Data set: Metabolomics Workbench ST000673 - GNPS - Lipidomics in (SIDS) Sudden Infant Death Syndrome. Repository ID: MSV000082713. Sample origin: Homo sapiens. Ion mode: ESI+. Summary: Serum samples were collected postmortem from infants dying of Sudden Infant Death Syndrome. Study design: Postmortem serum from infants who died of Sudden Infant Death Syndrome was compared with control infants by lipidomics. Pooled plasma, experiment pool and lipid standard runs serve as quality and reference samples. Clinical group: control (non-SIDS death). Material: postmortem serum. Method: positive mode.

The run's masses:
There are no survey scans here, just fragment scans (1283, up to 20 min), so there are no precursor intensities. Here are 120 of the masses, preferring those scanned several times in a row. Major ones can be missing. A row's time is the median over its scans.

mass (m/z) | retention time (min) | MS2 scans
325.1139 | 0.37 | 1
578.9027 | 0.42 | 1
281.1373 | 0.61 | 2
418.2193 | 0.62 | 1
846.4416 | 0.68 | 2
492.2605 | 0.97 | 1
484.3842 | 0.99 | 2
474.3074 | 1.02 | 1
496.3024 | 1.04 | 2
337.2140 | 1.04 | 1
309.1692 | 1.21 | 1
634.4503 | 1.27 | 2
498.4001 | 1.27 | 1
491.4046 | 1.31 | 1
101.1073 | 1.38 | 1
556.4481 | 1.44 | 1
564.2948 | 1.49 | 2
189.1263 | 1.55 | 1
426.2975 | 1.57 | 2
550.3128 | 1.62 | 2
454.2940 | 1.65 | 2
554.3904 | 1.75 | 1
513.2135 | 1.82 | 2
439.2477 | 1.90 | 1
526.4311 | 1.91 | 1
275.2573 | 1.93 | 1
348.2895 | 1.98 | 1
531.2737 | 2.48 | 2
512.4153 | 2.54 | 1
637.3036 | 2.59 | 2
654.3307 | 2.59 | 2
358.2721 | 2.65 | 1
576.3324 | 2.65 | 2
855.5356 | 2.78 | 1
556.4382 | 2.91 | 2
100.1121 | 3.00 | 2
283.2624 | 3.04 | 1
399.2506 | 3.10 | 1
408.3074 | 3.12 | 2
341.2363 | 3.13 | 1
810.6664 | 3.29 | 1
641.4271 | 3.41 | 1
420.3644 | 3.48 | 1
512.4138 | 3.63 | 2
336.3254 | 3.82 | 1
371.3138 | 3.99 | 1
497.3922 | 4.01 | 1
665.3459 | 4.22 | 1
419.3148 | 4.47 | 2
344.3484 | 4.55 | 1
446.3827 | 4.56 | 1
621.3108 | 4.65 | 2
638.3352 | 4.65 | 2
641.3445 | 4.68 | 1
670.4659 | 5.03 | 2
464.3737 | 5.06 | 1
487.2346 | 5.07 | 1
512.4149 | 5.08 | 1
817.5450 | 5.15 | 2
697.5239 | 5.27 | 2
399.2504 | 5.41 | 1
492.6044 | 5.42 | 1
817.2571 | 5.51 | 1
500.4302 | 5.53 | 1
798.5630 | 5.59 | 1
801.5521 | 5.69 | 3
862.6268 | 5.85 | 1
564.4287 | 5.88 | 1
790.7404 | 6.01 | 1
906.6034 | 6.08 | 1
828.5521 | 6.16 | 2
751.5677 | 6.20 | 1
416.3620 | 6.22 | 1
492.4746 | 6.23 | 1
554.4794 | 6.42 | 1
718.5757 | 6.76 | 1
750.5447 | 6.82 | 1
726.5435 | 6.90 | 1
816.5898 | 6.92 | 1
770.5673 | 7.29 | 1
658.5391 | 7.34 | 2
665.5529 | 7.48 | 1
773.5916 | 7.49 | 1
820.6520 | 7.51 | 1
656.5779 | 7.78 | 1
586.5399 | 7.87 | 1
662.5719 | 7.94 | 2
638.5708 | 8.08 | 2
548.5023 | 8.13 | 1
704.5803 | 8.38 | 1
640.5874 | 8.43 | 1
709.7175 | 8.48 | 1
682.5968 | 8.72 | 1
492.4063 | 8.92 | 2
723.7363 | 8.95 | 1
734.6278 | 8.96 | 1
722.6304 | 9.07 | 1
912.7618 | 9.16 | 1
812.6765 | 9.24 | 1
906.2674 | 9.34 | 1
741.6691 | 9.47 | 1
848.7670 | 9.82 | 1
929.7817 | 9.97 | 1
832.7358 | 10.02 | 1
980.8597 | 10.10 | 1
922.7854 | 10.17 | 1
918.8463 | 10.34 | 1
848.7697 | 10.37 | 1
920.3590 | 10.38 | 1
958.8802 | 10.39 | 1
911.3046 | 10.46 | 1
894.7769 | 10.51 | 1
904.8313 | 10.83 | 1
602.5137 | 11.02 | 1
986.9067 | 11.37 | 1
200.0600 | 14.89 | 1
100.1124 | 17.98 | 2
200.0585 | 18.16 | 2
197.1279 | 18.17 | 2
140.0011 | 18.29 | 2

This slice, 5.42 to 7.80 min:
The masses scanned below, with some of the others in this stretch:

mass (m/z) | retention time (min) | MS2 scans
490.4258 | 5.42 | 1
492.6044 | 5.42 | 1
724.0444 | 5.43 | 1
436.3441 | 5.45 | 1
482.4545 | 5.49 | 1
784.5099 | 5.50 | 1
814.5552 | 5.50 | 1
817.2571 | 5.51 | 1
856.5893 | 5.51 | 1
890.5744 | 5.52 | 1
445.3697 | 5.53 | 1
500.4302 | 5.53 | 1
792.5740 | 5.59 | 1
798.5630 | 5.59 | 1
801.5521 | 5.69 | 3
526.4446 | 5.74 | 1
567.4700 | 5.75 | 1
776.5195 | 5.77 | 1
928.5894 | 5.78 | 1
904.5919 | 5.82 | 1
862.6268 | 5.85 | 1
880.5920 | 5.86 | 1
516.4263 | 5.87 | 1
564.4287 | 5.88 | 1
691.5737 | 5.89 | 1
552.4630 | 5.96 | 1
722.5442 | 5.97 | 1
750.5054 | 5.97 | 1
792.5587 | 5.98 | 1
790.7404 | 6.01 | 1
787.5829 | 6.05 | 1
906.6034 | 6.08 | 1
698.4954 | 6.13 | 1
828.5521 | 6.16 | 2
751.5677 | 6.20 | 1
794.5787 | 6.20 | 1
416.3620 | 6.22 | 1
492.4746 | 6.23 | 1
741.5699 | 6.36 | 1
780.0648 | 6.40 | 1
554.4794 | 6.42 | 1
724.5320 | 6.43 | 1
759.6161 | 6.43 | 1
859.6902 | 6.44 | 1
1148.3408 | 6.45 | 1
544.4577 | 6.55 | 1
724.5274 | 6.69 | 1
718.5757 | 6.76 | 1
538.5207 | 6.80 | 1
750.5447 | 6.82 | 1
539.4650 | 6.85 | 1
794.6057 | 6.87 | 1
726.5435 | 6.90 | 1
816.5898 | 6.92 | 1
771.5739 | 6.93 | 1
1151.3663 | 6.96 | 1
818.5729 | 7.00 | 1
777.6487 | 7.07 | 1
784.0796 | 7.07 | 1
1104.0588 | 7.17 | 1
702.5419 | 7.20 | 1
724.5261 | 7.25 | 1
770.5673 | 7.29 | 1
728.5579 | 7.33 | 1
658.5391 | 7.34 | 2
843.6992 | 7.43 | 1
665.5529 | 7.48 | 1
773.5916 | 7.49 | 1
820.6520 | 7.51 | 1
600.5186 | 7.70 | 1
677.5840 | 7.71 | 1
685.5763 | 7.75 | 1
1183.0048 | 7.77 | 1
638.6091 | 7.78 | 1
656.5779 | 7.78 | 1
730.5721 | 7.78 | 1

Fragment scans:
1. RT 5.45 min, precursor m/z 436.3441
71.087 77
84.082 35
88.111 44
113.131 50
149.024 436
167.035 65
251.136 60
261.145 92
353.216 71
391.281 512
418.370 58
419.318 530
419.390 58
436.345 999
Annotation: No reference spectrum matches. Formula: undetermined. Precursor loses NH3 to 419.318. Fragments with one fitting formula: 88.111 C5H14N+.

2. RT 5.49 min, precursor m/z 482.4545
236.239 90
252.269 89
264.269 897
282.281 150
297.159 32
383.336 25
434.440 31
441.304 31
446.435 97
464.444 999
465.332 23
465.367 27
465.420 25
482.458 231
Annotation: Lipid: Cer 18:1;O2/12:0 (C30H59NO3, [M+H]+). Double-bond positions are not determined.
Peak formulas, by exact mass: m/z 236.239 C16H30N+; m/z 252.269 C17H34N+; m/z 264.269 C18H34N+; m/z 446.435 C30H56NO+ loss of 2 H2O; m/z 464.444 C30H58NO2+ loss of H2O; m/z 482.458 precursor

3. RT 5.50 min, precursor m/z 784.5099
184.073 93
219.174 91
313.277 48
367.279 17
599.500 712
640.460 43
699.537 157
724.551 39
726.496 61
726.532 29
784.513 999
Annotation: Level 3: PS 36:4 | C42H74NO10P | [M+H]+. Sum composition; the individual chains are not resolved.
Peak formulas, by exact mass: m/z 219.174 C15H23O+; m/z 784.513 precursor

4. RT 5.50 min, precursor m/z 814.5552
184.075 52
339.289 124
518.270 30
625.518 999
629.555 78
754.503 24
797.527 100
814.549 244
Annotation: Level 3: PG 38:5 | C44H77O10P | [M+NH4]+.
Peak formulas, by exact mass: m/z 339.289 C21H39O3+

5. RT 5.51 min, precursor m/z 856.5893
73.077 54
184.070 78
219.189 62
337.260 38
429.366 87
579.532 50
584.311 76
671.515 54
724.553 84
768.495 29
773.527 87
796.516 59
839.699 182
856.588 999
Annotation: Best ion formula, uncertain: C43H87NO13P+.

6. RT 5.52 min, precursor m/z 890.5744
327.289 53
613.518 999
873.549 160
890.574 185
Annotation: C46H85NO13P+; most likely C46H81O13P as [M+NH4]+. No structure assigned. Estimated probability 0.99. Class: Glycerophospholipids.
Peak formulas, by exact mass: m/z 327.289 C20H39O3+; m/z 613.518 C40H69O4+; m/z 873.549 C46H82O13P+ loss of NH3; m/z 890.574 precursor

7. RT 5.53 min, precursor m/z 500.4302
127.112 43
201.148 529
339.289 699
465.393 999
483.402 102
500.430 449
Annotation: DG 8:0_18:1, C29H54O5, [M+NH4]+; diacylglycerol by its class-specific fragments.
Peak formulas, by exact mass: m/z 127.112 C8H15O+; m/z 201.148 C11H21O3+; m/z 339.289 C21H39O3+; m/z 465.393 C29H53O4+ loss of H2O + NH3; m/z 500.430 precursor

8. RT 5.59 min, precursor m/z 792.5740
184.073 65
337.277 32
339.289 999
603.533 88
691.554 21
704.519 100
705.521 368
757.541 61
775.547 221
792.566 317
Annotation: C42H83NO10P+; most likely C42H79O10P as [M+NH4]+. No structure assigned. Estimated probability 0.94. Class: Glycerophospholipids.
Peak formulas, by exact mass: m/z 184.073 C5H15NO4P+; m/z 339.289 C21H39O3+; m/z 603.533 C39H71O4+; m/z 704.519 C38H75NO8P+ loss of C4H8O2; m/z 757.541 C42H78O9P+ loss of H2O + NH3; m/z 775.547 C42H80O10P+ loss of NH3; m/z 792.566 precursor

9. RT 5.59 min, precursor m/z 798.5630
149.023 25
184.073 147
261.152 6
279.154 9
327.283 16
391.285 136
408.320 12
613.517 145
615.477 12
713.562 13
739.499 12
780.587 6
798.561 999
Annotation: Tentatively the lipid PC 36:4;O (C44H80NO9P, [M+H]+). Estimated probability 0.70.
Peak formulas, by exact mass: m/z 149.023 C8H5O3+; m/z 184.073 C5H15NO4P+; m/z 391.285 C24H39O4+; m/z 613.517 C40H69O4+; m/z 798.561 precursor

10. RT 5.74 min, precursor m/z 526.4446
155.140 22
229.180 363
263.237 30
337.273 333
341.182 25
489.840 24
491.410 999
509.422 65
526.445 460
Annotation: diacylglycerol; DG 10:0_18:2; C31H56O5; [M+NH4]+. Chain lengths come from the fragments; sn-positions and double-bond positions are open.
Peak formulas, by exact mass: m/z 229.180 C13H25O3+; m/z 337.273 C21H37O3+; m/z 491.410 C31H55O4+ loss of H2O + NH3; m/z 509.422 C31H57O5+ loss of NH3; m/z 526.445 precursor

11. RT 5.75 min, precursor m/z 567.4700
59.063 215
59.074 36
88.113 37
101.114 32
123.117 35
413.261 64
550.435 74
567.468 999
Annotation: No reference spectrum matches. Formula: undetermined. Fragments with one fitting formula: 123.117 C9H15+, 88.113 C5H14N+.

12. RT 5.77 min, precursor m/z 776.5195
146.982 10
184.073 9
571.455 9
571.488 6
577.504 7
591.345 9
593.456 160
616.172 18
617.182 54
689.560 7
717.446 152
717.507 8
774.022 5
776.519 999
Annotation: Likely the lipid PC 34:4 (C42H76NO8P, [M+Na]+). Estimated probability 0.89.
Peak formulas, by exact mass: m/z 146.982 C2H5NaO4P+; m/z 591.345 C31H53NaO7P+; m/z 717.446 C39H67NaO8P+ loss of C3H9N; m/z 776.519 precursor

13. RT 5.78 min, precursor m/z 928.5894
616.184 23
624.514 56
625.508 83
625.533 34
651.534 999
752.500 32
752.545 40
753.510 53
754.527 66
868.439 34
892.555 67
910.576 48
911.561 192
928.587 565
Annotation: Fragments are those of a phosphatidylinositol. Mass fits PI 40:6, C49H83O13P, as [M+NH4]+.
Peak formulas, by exact mass: m/z 624.514 C37H71NO4P+; m/z 753.510 C42H74O9P+; m/z 754.527 C38H77NO11P+; m/z 910.576 C49H85NO12P+ loss of H2O; m/z 911.561 C49H84O13P+ loss of NH3; m/z 928.587 precursor

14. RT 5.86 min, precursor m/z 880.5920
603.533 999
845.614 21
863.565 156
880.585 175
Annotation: C45H87NO13P+; most likely C45H83O13P as [M+NH4]+. No structure assigned. Estimated probability 0.99. Class: Glycerophospholipids.
Peak formulas, by exact mass: m/z 603.533 C39H71O4+; m/z 863.565 C45H84O13P+ loss of NH3; m/z 880.585 precursor

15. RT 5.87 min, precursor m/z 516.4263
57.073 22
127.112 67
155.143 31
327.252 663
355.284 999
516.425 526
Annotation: C29H58NO6+; most likely C29H54O6 as [M+NH4]+. No structure assigned. Estimated probability 0.99. Class: Glycerolipids.
Peak formulas, by exact mass: m/z 127.112 C8H15O+; m/z 327.252 C19H35O4+; m/z 355.284 C21H39O4+; m/z 516.425 precursor

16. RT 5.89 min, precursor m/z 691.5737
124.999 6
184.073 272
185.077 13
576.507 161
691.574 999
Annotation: C38H80N2O6P+; most likely C38H79N2O6P as [M+H]+. No structure assigned. Estimated probability 0.91. Class: Sphingolipids.
Peak formulas, by exact mass: m/z 184.073 C5H15NO4P+; m/z 691.574 precursor

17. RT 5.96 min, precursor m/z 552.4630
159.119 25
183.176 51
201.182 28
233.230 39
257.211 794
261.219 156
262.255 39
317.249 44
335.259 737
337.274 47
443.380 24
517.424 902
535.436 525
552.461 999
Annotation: Fragments are those of a diacylglycerol. Mass fits DG 12:0_18:3, C33H58O5, as [M+NH4]+. Double-bond positions are not determined.
Peak formulas, by exact mass: m/z 257.211 C15H29O3+; m/z 335.259 C21H35O3+; m/z 337.274 C21H37O3+; m/z 517.424 C33H57O4+ loss of H2O + NH3; m/z 535.436 C33H59O5+ loss of NH3; m/z 552.461 precursor

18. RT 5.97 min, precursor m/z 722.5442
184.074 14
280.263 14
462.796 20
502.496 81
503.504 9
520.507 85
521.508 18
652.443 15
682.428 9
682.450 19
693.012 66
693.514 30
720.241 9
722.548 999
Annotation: Ion formula C40H78NNaO6P+; adduct and structure open. Another ion of the same compound would help confirm this. Estimated probability 0.96.
Peak formulas, by exact mass: m/z 280.263 C18H34NO+; m/z 722.548 precursor

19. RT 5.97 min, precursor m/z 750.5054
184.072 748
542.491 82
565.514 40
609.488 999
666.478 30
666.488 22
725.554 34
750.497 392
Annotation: Ion formula C42H73NO8P+; adduct and structure open. Estimated probability 0.98. Class: Glycerophospholipids.
Peak formulas, by exact mass: m/z 609.488 C40H65O4+

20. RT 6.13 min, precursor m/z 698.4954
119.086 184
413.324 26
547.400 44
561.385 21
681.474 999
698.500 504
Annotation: Best ion formula, uncertain: C42H68NO7+. Estimated probability 0.58.
Peak formulas, by exact mass: m/z 119.086 C9H11+; m/z 547.400 C33H55O6+; m/z 681.474 C42H65O7+ loss of NH3; m/z 698.500 precursor
Chance of each structure for C42H64O7 [M+NH4]+: CCCCCCCCCCCCCCCCCC(=O)OCC(O)C1OC(c2ccc(C)c(C)c2)OC2COC(c3ccc(C)c(C)c3)OC21: 14%; something else: 86%

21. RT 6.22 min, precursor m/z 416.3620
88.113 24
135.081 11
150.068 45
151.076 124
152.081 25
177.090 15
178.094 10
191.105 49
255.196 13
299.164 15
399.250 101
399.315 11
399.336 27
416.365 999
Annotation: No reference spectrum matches. Formula: undetermined. Precursor loses NH3 to 399.336. Fragments with one fitting formula: 151.076 C9H11O2+, 135.081 C9H11O+, 88.113 C5H14N+.

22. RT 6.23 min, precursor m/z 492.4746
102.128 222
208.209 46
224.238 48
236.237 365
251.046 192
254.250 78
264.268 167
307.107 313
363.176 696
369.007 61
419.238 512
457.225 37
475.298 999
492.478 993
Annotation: Best ion formula, uncertain: C32H62NO2+. This scan alone may not settle the call.

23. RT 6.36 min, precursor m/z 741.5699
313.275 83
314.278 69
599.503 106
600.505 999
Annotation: Best ion formula, uncertain: C40H81N2NaO6P+. The selected precursor is its M+2 isotope peak.

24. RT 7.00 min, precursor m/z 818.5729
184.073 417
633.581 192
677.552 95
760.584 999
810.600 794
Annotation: Best ion formula, uncertain: C47H81NO8P+.

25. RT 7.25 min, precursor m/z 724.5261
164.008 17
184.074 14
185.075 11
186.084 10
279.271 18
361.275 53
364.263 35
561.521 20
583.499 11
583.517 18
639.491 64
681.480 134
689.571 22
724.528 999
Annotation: Tentatively the lipid PE O-34:2 (C39H76NO7P, [M+Na]+). Estimated probability 0.67.
Peak formulas, by exact mass: m/z 164.008 C2H8NNaO4P+; m/z 361.275 C23H37O3+; m/z 681.480 C37H71NaO7P+ loss of C2H5N; m/z 724.528 precursor

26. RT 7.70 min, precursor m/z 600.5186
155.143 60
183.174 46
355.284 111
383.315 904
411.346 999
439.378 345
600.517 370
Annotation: Lipid: TG 32:0 (C35H66O6, [M+NH4]+).
Peak formulas, by exact mass: m/z 155.143 C10H19O+; m/z 183.174 C12H23O+; m/z 355.284 C21H39O4+; m/z 383.315 C23H43O4+; m/z 411.346 C25H47O4+; m/z 439.378 C27H51O4+; m/z 600.517 precursor

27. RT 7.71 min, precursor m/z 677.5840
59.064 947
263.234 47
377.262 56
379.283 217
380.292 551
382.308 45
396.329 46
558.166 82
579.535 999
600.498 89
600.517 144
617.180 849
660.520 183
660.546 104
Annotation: Best ion formula, uncertain: C41H77N2O5+. Another ion of the same compound would help confirm this.

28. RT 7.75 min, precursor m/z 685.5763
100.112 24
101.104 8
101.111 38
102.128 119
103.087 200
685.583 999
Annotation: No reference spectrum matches. Formula: undetermined. Fragments with one fitting formula: 103.087 C4H11N2O+, 102.128 C6H16N+, 100.112 C6H14N+.

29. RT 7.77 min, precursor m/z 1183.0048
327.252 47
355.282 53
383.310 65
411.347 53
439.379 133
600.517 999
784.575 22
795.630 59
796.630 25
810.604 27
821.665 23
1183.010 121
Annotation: Appears at about the same time as scan 26, and together they fit one molecule, C35H66O6, as [M+NH4]+ there and [2M+NH4]+ here. So this ion is probably C70H136NO12+.

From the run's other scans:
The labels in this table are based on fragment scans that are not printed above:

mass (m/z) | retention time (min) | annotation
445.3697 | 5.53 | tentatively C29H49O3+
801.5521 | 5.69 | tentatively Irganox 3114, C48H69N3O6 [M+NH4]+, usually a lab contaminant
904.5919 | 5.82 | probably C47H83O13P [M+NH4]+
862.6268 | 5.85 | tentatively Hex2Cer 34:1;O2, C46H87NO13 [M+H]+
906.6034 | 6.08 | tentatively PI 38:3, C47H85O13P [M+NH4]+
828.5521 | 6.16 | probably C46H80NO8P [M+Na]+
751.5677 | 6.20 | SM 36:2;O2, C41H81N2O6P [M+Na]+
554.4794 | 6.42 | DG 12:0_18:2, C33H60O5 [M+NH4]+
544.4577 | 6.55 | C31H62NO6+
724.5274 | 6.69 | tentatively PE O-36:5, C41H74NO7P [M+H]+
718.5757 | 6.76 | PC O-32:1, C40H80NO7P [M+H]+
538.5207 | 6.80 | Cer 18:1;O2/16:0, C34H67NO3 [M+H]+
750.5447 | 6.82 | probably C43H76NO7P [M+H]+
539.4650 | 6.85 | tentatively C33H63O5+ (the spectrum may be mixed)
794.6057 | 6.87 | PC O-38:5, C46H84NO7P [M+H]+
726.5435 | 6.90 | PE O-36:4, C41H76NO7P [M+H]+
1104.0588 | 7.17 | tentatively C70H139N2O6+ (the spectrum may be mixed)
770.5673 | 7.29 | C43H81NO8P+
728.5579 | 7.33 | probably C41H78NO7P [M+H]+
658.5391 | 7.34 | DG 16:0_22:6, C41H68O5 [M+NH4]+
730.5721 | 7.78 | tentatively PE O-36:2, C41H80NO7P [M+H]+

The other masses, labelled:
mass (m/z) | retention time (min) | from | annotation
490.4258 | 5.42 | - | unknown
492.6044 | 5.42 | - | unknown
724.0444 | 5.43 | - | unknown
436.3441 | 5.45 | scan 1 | unknown
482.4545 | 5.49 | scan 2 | Cer 18:1;O2/12:0, C30H59NO3 [M+H]+
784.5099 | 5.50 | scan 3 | PS 36:4, C42H74NO10P [M+H]+
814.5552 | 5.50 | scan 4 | PG 38:5 or its isomer BMP, C44H77O10P [M+NH4]+
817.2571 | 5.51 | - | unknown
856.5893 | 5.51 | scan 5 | tentatively C43H87NO13P+
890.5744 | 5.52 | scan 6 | probably C46H81O13P [M+NH4]+
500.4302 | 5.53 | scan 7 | DG 8:0_18:1, C29H54O5 [M+NH4]+
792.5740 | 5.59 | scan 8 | probably C42H79O10P [M+NH4]+
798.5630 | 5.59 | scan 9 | tentatively PC 36:4;O, C44H80NO9P [M+H]+
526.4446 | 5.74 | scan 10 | DG 10:0_18:2, C31H56O5 [M+NH4]+
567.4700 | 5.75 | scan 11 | unknown
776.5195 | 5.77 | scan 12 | likely PC 34:4, C42H76NO8P [M+Na]+
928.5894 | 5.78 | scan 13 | PI 40:6, C49H83O13P [M+NH4]+
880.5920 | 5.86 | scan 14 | probably C45H83O13P [M+NH4]+
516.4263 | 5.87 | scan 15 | probably C29H54O6 [M+NH4]+
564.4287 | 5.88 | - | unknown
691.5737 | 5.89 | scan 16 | probably C38H79N2O6P [M+H]+
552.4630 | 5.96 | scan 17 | DG 12:0_18:3, C33H58O5 [M+NH4]+
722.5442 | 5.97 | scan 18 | probably C40H78NNaO6P+
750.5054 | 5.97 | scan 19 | C42H73NO8P+
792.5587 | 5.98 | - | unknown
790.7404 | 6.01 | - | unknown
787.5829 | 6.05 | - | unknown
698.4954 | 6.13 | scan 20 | tentatively C42H68NO7+
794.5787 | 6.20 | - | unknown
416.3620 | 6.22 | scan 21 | unknown
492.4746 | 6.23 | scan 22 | tentatively C32H62NO2+
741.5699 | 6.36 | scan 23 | perhaps an isotope peak of C40H81N2NaO6P+
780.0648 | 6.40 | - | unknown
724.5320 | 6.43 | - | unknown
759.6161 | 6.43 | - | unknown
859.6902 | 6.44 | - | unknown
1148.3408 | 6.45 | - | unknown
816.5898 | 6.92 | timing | probably [M+Na]+ of the molecule that gives 794.6057 (PC O-38:5)
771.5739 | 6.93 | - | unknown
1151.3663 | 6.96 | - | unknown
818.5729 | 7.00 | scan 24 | tentatively C47H81NO8P+
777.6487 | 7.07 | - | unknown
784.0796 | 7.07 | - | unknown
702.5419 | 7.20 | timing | probably [M+H]+ of the molecule that gives 724.5261 (tentatively PE O-34:2)
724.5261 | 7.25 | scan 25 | tentatively PE O-34:2, C39H76NO7P [M+Na]+
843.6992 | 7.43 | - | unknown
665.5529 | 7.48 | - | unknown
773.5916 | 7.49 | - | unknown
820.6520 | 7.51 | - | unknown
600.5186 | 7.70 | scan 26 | TG 32:0, C35H66O6 [M+NH4]+
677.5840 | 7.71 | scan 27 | tentatively C41H77N2O5+
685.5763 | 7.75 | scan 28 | unknown
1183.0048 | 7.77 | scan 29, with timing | probably [2M+NH4]+ of the molecule that gives 600.5186 (TG 32:0)
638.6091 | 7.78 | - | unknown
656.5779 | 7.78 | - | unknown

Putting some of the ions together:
- At 6.87 min, 2 masses probably come from one molecule, PC O-38:5 (C46H84NO7P): 794.6057 [M+H]+ and 816.5898 [M+Na]+.
- At 7.25 min, 2 masses probably come from one molecule, tentatively PE O-34:2 (C39H76NO7P): 724.5261 [M+Na]+ and 702.5419 [M+H]+.
- At 7.70 min, 2 masses probably come from one molecule, TG 32:0 (C35H66O6): 600.5186 [M+NH4]+ and 1183.0048 [2M+NH4]+.